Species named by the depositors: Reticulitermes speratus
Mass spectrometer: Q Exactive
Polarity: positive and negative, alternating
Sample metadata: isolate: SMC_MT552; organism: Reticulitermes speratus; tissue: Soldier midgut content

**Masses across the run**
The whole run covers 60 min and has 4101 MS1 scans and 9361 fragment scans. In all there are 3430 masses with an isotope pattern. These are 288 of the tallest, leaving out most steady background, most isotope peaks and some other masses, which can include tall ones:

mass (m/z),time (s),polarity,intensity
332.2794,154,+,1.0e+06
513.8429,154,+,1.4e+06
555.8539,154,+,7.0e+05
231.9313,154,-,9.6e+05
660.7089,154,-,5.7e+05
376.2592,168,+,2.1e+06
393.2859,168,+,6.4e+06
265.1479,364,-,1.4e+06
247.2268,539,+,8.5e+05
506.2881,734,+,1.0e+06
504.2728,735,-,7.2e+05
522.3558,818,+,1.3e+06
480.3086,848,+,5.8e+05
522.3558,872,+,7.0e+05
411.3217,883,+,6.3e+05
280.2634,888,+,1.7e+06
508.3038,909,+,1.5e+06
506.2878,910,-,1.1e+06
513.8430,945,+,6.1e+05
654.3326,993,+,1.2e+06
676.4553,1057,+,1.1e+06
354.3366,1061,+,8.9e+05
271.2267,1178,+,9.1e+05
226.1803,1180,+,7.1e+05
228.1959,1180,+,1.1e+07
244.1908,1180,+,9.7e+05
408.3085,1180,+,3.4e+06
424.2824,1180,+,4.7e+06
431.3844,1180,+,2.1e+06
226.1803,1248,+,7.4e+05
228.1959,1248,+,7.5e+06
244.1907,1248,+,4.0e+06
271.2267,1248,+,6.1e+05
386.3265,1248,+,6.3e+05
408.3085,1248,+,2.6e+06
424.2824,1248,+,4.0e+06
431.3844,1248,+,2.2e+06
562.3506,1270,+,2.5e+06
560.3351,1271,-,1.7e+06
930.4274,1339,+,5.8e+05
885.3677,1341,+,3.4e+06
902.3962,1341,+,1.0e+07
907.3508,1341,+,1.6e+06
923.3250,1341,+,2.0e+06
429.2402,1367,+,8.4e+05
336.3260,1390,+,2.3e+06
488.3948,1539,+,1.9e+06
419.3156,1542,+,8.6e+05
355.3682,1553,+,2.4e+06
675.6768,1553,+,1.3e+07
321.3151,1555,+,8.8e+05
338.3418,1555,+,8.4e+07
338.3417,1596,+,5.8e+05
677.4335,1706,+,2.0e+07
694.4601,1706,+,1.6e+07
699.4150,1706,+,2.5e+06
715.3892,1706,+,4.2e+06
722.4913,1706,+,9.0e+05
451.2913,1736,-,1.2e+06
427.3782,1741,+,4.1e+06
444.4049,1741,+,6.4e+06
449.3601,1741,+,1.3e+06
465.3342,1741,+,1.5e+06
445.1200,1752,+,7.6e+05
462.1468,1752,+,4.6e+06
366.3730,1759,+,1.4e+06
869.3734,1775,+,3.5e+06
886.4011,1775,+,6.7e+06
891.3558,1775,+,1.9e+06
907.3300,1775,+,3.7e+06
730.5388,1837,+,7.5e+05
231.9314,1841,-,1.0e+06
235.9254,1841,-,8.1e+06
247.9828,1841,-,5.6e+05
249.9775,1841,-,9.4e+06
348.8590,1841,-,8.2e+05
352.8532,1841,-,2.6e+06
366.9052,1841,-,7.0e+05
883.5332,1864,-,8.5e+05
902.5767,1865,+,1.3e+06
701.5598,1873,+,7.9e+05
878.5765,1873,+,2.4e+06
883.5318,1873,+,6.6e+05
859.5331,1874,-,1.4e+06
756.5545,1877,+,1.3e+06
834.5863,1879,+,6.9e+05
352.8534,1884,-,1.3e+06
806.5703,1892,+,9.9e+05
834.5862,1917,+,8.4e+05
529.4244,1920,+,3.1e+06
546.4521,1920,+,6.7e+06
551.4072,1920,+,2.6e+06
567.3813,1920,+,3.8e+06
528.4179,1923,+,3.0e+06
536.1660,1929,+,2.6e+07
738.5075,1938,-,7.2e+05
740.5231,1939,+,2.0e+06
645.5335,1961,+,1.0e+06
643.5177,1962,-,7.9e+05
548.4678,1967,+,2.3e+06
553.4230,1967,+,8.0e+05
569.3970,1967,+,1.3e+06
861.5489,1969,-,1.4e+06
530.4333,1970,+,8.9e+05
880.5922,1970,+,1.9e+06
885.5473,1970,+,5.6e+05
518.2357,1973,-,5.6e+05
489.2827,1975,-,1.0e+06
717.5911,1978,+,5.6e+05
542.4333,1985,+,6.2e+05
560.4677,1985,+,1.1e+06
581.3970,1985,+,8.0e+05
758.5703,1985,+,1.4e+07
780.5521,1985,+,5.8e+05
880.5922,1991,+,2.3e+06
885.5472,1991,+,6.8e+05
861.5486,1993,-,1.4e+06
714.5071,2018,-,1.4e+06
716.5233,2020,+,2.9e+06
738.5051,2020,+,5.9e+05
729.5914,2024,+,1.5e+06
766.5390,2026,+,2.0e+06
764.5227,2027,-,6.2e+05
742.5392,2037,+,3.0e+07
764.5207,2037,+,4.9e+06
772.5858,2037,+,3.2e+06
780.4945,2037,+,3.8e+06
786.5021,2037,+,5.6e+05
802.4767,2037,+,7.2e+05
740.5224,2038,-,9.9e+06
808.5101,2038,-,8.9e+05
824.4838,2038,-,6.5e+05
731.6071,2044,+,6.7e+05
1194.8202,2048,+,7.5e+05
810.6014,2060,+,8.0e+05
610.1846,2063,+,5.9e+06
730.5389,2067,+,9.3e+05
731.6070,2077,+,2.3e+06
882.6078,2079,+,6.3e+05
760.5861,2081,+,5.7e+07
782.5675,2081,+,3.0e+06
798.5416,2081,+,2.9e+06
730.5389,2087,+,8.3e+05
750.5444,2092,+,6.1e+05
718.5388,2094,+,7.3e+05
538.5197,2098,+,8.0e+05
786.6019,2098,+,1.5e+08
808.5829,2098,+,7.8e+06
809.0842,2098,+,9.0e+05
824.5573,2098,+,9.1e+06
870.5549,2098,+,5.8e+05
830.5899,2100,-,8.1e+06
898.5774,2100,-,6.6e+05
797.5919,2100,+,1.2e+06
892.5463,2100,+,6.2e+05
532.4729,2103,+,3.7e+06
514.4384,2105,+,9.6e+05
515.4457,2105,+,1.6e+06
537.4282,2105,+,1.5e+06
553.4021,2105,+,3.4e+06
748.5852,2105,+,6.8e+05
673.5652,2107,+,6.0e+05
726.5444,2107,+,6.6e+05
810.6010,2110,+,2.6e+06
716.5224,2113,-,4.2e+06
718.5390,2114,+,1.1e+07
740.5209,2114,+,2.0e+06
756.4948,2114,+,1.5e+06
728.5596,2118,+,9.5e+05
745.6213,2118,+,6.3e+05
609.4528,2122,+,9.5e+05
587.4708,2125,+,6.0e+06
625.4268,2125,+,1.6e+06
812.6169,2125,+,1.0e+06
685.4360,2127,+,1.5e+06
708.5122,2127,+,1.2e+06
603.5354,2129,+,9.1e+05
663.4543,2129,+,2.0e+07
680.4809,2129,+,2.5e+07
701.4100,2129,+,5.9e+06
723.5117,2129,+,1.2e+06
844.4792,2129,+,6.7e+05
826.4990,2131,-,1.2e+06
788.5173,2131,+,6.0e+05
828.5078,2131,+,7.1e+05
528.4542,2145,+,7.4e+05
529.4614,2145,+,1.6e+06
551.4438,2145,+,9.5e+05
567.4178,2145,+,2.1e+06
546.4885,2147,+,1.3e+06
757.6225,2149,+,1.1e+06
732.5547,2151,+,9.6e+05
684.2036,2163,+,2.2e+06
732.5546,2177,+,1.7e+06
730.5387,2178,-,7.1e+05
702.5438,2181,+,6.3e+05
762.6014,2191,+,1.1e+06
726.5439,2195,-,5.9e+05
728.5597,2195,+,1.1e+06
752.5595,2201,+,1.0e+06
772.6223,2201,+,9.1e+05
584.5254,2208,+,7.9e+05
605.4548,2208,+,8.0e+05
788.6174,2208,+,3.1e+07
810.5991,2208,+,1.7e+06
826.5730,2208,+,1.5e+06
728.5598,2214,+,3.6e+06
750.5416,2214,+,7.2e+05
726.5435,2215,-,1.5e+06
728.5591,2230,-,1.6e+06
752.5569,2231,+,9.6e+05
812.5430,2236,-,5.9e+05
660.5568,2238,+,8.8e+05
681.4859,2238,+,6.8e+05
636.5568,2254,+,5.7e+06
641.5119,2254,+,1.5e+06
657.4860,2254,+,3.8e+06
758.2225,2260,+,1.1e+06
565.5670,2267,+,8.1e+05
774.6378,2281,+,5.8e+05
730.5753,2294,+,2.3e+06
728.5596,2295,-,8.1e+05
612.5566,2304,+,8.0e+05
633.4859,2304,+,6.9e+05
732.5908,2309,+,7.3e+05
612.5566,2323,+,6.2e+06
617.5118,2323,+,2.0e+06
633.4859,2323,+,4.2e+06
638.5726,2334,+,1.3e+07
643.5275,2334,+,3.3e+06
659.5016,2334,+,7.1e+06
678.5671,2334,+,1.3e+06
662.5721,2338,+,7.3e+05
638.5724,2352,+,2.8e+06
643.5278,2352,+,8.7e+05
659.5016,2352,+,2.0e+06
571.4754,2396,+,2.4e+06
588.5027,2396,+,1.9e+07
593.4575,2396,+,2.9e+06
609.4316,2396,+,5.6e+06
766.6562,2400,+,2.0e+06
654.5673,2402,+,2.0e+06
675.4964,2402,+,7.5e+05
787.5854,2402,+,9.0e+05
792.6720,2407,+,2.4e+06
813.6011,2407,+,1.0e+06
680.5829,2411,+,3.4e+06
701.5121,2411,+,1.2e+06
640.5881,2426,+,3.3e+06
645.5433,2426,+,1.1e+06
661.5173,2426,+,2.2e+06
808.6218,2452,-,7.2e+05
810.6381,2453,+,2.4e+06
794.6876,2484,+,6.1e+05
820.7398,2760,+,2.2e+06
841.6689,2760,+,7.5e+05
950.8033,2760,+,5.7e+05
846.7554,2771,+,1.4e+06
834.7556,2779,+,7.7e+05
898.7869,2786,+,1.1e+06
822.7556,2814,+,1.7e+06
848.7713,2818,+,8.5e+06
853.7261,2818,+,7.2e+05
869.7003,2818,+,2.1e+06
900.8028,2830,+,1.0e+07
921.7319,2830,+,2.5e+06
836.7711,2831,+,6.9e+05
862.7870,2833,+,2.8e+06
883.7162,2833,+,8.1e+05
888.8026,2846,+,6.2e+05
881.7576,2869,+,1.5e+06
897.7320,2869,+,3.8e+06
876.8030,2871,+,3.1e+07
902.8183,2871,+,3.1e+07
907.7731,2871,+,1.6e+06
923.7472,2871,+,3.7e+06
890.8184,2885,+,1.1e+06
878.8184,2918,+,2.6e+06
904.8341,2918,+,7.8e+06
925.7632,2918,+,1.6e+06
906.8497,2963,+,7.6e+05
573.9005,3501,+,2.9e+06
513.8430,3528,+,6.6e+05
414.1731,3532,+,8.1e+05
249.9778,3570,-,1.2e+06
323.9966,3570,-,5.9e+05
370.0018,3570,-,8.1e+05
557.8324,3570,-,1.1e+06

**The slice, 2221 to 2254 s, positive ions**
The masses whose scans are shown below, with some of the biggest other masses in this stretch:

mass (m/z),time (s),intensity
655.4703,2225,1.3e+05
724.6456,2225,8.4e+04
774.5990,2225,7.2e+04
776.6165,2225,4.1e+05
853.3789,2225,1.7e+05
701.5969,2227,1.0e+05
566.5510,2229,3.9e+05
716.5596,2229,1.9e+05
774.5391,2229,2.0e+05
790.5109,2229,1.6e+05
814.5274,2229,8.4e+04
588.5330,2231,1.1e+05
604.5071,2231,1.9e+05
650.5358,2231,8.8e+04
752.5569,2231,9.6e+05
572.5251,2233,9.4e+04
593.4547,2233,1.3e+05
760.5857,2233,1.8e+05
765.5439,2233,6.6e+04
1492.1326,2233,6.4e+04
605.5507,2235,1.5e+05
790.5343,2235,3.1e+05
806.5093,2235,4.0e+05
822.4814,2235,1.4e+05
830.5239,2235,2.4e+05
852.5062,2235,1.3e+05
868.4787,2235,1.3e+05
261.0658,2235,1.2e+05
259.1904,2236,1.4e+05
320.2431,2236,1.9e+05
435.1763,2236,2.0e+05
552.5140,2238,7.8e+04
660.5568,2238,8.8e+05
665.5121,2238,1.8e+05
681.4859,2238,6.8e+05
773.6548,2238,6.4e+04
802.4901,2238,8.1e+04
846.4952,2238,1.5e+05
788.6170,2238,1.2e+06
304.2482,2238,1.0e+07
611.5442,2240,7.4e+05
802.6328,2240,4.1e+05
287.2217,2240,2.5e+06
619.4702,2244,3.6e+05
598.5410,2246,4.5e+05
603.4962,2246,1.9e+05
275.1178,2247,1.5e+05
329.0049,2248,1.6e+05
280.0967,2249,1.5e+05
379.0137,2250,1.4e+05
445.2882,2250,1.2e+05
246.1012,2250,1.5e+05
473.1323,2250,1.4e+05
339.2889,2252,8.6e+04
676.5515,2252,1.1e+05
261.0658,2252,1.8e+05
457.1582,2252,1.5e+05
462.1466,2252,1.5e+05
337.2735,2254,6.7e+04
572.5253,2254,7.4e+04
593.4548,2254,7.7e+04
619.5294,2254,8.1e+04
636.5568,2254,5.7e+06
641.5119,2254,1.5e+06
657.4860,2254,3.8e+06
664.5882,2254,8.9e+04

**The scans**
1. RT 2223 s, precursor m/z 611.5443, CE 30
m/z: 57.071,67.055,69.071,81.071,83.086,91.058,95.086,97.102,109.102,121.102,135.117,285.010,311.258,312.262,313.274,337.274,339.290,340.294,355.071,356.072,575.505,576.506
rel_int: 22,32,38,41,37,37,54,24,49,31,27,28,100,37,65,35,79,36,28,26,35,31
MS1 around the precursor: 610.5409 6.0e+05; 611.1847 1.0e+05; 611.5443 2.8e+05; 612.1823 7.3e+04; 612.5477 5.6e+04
Best ion formula, uncertain: C37H72NO5+.

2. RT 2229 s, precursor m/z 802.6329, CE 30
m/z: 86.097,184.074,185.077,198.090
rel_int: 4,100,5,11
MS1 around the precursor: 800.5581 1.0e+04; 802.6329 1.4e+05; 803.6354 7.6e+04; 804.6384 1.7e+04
[M+H]+ of PC 37:1, C45H88NO8P (rule-based lipid annotation).
Assigned peaks: 86.097: C5H12N+; 184.074: C5H15NO4P+; 198.090: C6H17NO4P+

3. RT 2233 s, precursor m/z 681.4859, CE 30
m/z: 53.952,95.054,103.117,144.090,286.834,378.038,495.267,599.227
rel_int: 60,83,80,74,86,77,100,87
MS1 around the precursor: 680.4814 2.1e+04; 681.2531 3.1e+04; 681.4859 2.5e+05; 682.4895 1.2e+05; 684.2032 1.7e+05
Ion formula C41H70KO5+; adduct and structure open. Another ion of the same compound would help confirm this. Much of the strong signal is not assigned to this ion.

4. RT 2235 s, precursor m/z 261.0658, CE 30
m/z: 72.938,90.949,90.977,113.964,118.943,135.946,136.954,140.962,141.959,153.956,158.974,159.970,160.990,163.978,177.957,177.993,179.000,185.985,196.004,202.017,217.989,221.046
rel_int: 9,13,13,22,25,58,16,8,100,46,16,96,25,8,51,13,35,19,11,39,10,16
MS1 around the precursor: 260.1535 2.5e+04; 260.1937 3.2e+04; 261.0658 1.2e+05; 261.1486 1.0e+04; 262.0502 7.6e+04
Likely iron adduct ion: FeC9H19NO4+.

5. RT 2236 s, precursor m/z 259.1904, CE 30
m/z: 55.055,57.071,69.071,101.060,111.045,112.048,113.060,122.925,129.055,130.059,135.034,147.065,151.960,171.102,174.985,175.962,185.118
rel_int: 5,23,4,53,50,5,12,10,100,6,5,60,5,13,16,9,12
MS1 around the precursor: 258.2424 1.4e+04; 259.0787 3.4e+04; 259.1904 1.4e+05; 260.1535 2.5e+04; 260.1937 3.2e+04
Ion C14H27O4+, likely [M+H]+ of C14H26O4; structure open. Class: Fatty Acyls.
Structure candidates for C14H26O4 [M+H]+, most likely first: Diisobutyl adipate, CC(C)COC(=O)CCCCC(=O)OCC(C)C, p=0.49; dibutyladipate, CCCCOC(=O)CCCCC(=O)OCCCC, p=0.13; none of these, p=0.38
Assigned peaks: 55.055: C4H7+; 57.071: C4H9+; 69.071: C5H9+; 101.060: C5H9O2+; 111.045: C6H7O2+; 113.060: C6H9O2+; 129.055: C6H9O3+; 147.065: C6H11O4+; 171.102: C9H15O3+ (C5H12O lost); 185.118: C10H17O3+ (C4H10O lost)

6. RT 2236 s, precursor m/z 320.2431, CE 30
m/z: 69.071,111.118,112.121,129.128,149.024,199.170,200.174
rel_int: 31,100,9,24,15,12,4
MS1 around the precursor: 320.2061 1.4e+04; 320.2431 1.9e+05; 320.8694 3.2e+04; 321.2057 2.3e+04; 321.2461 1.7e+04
Ion C16H34NO5+, likely [M+NH4]+ of C16H30O5; structure open.
Assigned peaks: 69.071: C5H9+; 111.118: C8H15+; 129.128: C8H17O+; 199.170: C12H23O2+

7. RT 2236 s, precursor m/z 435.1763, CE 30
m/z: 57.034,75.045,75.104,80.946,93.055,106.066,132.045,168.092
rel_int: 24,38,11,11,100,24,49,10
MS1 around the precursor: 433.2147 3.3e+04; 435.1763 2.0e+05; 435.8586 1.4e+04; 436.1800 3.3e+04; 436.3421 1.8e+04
Best ion formula, uncertain: C21H27N2O8+.
Structure candidates for C21H26N2O8 [M+H]+, most likely first: O=C(Nc1ccc(Cc2ccc(NC(=O)OCC(O)CO)cc2)cc1)OCC(O)CO (in silico), p=0.18; none of these, p=0.82
Assigned peaks: 57.034: C3H5O+; 75.045: C3H7O2+; 93.055: C3H9O3+; 106.066: C7H8N+; 132.045: C8H6NO+

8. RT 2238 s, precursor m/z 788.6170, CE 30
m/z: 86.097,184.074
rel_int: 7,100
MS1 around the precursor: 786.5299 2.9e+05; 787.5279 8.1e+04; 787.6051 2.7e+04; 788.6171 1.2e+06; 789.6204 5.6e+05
Level 3: PC 36:1 | C44H86NO8P | [M+H]+.
Assigned peaks: 86.097: C5H12N+; 184.074: C5H15NO4P+

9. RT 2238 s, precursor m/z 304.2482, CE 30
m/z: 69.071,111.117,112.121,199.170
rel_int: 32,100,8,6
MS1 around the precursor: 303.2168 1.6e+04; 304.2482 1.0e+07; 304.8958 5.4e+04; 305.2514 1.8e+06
Likely 2,2,4-Trimethyl-1,3-pentadienol diisobutyrate, CC(C)C(=O)OCC(C)(C)C(OC(=O)C(C)C)C(C)C (C16H30O4, [M+NH4]+). Class: Carboxylic acids and derivatives.
Structure candidates for C16H30O4 [M+NH4]+, most likely first: 2,2,4-Trimethyl-1,3-pentadienol diisobutyrate, CC(C)C(=O)OCC(C)(C)C(OC(=O)C(C)C)C(C)C, p=0.87; (3-butanoyloxy-2,2,4-trimethylpentyl) butanoate, CCCC(=O)OCC(C)(C)C(OC(=O)CCC)C(C)C, p=0.04; none of these, p=0.09
Assigned peaks: 69.071: C5H9+; 111.117: C8H15+; 199.170: C12H23O2+

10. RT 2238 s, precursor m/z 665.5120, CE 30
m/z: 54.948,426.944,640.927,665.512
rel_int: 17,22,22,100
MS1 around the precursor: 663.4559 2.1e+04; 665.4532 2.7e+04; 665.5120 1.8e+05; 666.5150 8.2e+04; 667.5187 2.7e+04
Comes out with scan 3, and the two masses fit one molecule, C41H70O5, as [M+K]+ there and [M+Na]+ here. So this ion is probably C41H70NaO5+.

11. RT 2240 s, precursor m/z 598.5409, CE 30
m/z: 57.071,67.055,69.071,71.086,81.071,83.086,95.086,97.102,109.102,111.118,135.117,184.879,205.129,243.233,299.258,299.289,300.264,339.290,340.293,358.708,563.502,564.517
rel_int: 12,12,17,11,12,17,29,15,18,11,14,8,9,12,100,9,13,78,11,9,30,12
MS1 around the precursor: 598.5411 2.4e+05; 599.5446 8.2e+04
The fragments point to diacylglycerol: DG 15:0_18:1, C36H68O5, [M+NH4]+.
Assigned peaks: 57.071: C4H9+; 67.055: C5H7+; 69.071: C5H9+; 71.086: C5H11+; 81.071: C6H9+; 83.086: C6H11+; 95.086: C7H11+; 97.102: C7H13+; 109.102: C8H13+; 111.118: C8H15+; 135.117: C10H15+; 243.233: C15H31O2+; 299.258: C18H35O3+; 339.290: C21H39O3+

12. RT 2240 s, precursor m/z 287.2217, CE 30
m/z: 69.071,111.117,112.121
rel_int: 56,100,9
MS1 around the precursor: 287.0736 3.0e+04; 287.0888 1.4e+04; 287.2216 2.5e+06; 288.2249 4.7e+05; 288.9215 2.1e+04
Level 2: 2,2,4-Trimethyl-1,3-pentadienol diisobutyrate | C16H30O4 | [M+H]+ | CC(C)C(=O)OCC(C)(C)C(OC(=O)C(C)C)C(C)C. Compound class: Organic acids and derivatives / Carboxylic acids and derivatives.
Assigned peaks: 69.071: C5H9+; 111.117: C8H15+

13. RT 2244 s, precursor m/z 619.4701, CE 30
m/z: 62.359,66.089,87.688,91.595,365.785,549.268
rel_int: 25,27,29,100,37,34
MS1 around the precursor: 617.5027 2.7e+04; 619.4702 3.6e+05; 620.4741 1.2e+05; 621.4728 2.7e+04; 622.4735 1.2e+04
Elutes with scan 11, and together they fit one molecule, C36H68O5, as [M+NH4]+ there and [M+K]+ here. That would make the ion C36H68KO5+.

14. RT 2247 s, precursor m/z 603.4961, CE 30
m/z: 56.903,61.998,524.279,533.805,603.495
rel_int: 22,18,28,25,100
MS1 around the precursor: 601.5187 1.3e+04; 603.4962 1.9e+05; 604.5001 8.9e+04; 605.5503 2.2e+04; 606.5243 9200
Elutes with scan 11, and the two masses fit one molecule, C36H68O5, as [M+NH4]+ there and [M+Na]+ here. So this ion is probably C36H68NaO5+.

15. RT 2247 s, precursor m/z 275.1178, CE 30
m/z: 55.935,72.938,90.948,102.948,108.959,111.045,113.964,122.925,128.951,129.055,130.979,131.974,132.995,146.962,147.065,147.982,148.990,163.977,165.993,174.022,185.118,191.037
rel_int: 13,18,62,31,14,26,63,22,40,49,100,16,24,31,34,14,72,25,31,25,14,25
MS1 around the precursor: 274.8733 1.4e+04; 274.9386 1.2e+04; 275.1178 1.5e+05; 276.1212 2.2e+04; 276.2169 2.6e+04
Likely iron adduct ion: FeC11H25NO3+.

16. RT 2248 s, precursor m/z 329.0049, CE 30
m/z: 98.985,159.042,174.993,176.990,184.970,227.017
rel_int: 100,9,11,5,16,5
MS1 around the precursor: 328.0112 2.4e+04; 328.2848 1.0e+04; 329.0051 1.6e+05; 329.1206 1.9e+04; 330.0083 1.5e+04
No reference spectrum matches. Tentative formulas, best first: C7H11ClN4O7P+, score 0.10.

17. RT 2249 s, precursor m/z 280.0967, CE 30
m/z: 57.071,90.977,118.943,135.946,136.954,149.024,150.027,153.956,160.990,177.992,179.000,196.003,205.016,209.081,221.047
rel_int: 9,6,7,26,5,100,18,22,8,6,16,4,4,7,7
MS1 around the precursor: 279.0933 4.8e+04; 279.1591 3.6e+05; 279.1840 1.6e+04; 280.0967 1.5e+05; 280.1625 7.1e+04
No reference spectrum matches. Tentative formulas, best first: C17H14NO3+, score 0.24.

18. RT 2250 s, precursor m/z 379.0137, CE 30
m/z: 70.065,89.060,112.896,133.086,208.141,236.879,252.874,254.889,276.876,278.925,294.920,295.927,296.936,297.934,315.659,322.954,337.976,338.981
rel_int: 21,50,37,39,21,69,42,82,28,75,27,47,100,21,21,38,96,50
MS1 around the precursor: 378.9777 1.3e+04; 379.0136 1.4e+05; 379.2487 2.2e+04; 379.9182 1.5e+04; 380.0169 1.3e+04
Reads as inorganic or metal-containing ion.

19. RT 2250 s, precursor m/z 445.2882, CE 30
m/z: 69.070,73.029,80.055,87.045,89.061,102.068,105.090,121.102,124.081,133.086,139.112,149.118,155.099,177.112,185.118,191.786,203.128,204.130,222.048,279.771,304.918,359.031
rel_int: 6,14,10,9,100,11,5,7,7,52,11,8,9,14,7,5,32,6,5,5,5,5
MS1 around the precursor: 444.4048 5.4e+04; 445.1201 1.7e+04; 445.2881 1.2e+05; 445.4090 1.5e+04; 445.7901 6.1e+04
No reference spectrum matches. No confident formula.

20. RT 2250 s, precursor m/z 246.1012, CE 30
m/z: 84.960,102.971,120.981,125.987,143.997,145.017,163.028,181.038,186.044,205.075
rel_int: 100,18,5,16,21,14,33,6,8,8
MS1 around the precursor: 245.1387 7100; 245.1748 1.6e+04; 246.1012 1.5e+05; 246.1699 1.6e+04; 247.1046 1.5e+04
Likely calcium adduct ion: CaC9H20NO4+.

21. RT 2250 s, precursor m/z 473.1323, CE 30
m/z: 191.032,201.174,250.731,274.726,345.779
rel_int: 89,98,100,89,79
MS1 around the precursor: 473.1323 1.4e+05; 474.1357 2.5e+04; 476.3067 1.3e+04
Ion formula C21H26KN2O8+; adduct and structure open. Another ion of the same compound would help confirm this. Much of the strong signal is not assigned to this ion.

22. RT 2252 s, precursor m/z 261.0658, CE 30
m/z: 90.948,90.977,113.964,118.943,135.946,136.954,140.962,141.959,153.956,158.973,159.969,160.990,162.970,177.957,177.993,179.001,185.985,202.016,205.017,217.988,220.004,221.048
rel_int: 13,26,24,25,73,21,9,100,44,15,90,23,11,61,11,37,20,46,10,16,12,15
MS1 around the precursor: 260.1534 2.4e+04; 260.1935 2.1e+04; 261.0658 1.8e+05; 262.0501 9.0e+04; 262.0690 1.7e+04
Likely iron adduct ion: FeC9H19NO4+.

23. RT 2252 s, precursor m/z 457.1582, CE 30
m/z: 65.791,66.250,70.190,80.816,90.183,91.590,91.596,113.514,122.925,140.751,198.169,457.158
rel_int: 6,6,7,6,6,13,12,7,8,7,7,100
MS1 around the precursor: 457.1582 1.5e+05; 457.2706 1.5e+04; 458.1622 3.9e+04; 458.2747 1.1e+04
Ion formula C21H26N2NaO8+; adduct and structure open. Another ion of the same compound would help confirm this.

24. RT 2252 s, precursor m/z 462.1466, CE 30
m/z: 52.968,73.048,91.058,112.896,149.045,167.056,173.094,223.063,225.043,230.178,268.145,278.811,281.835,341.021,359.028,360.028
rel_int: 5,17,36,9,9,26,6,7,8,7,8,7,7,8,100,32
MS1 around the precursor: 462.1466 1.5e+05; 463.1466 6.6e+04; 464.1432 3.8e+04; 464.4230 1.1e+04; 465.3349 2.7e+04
Reads as siloxane background ion.

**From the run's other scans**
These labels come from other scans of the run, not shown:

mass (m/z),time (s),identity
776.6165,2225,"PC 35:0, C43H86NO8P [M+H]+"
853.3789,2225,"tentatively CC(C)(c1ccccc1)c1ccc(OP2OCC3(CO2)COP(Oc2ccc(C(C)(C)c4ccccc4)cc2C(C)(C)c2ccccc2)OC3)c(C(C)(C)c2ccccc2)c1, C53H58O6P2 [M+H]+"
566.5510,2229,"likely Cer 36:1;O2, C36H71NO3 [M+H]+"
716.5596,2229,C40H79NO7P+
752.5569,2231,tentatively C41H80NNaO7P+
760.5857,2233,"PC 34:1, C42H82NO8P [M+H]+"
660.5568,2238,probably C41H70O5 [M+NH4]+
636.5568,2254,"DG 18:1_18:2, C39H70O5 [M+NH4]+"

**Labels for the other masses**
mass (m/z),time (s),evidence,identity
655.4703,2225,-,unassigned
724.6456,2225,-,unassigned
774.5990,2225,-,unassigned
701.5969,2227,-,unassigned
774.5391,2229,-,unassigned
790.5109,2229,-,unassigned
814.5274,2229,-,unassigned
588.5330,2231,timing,probably [M+Na]+ of the molecule that gives 566.5510 (likely Cer 36:1;O2)
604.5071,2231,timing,probably [M+K]+ of the molecule that gives 566.5510 (likely Cer 36:1;O2)
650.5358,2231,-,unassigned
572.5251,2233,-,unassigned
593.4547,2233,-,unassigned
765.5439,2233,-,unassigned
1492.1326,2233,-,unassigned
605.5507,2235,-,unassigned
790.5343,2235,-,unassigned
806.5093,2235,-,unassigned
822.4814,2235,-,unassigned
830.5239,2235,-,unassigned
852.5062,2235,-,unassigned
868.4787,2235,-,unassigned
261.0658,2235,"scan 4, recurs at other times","probably an iron adduct ion (perhaps background, or a peak's tail)"
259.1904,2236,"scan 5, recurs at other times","probably C14H26O4 [M+H]+ (perhaps background, or a peak's tail)"
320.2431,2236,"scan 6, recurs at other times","probably C16H30O5 [M+NH4]+ (perhaps background, or a peak's tail)"
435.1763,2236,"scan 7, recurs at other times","tentatively C21H27N2O8+ (perhaps background, or a peak's tail)"
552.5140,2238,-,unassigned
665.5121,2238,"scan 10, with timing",probably [M+Na]+ of the molecule that gives 660.5568 (C41H70O5)
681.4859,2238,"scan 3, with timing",probably [M+K]+ of the molecule that gives 660.5568 (C41H70O5)
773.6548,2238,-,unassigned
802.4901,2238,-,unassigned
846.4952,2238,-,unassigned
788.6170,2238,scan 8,"PC 36:1, C44H86NO8P [M+H]+"
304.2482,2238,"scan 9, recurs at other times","likely 2,2,4-Trimethyl-1,3-pentadienol diisobutyrate, C16H30O4 [M+NH4]+, usually a lab contaminant (perhaps background, or a peak's tail)"
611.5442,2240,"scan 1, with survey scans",probably an isotope peak of 610.5410
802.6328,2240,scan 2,"PC 37:1, C45H88NO8P [M+H]+"
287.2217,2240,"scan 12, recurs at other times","putatively 2,2,4-Trimethyl-1,3-pentadienol diisobutyrate, C16H30O4 [M+H]+, usually a lab contaminant (perhaps background, or a peak's tail)"
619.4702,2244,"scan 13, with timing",probably [M+K]+ of the molecule that gives 598.5410 (DG 15:0_18:1)
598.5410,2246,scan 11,"DG 15:0_18:1, C36H68O5 [M+NH4]+"
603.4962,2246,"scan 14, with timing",probably [M+Na]+ of the molecule that gives 598.5410 (DG 15:0_18:1)
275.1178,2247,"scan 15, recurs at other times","probably an iron adduct ion (perhaps background, or a peak's tail)"
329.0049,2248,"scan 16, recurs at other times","unassigned (perhaps background, or a peak's tail)"
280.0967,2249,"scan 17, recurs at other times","unassigned (perhaps background, or a peak's tail)"
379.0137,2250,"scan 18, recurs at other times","probably an inorganic or metal-containing ion (perhaps background, or a peak's tail)"
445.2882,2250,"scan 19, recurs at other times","unassigned (perhaps background, or a peak's tail)"
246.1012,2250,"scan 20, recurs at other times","probably a calcium adduct ion (perhaps background, or a peak's tail)"
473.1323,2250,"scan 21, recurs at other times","probably C21H26KN2O8+ (the spectrum may be mixed) (perhaps background, or a peak's tail)"
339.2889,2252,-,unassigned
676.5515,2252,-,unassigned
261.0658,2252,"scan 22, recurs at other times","probably an iron adduct ion (perhaps background, or a peak's tail)"
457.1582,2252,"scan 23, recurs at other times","probably C21H26N2NaO8+ (perhaps background, or a peak's tail)"
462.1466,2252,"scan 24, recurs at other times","probably a siloxane background ion (perhaps background, or a peak's tail)"
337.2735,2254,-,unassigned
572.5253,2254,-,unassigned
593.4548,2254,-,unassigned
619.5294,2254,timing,probably [M+H]+ of the molecule that gives 636.5568 (DG 18:1_18:2)
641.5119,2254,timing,probably [M+Na]+ of the molecule that gives 636.5568 (DG 18:1_18:2)
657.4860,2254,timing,probably [M+K]+ of the molecule that gives 636.5568 (DG 18:1_18:2)
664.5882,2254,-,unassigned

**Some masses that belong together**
- At 2229 s, 3 masses probably come from one molecule, likely Cer 36:1;O2 (C36H71NO3): 566.5510 [M+H]+, 588.5330 [M+Na]+ and 604.5071 [M+K]+.
- At 2238 s, 3 masses probably come from one molecule, C41H70O5: 660.5568 [M+NH4]+, 665.5121 [M+Na]+ and 681.4859 [M+K]+.
- At 2246 s, 3 masses probably come from one molecule, DG 15:0_18:1 (C36H68O5): 598.5410 [M+NH4]+, 603.4962 [M+Na]+ and 619.4702 [M+K]+.
- At 2254 s, 4 masses probably come from one molecule, DG 18:1_18:2 (C39H70O5): 636.5568 [M+NH4]+, 619.5294 [M+H]+, 641.5119 [M+Na]+ and 657.4860 [M+K]+.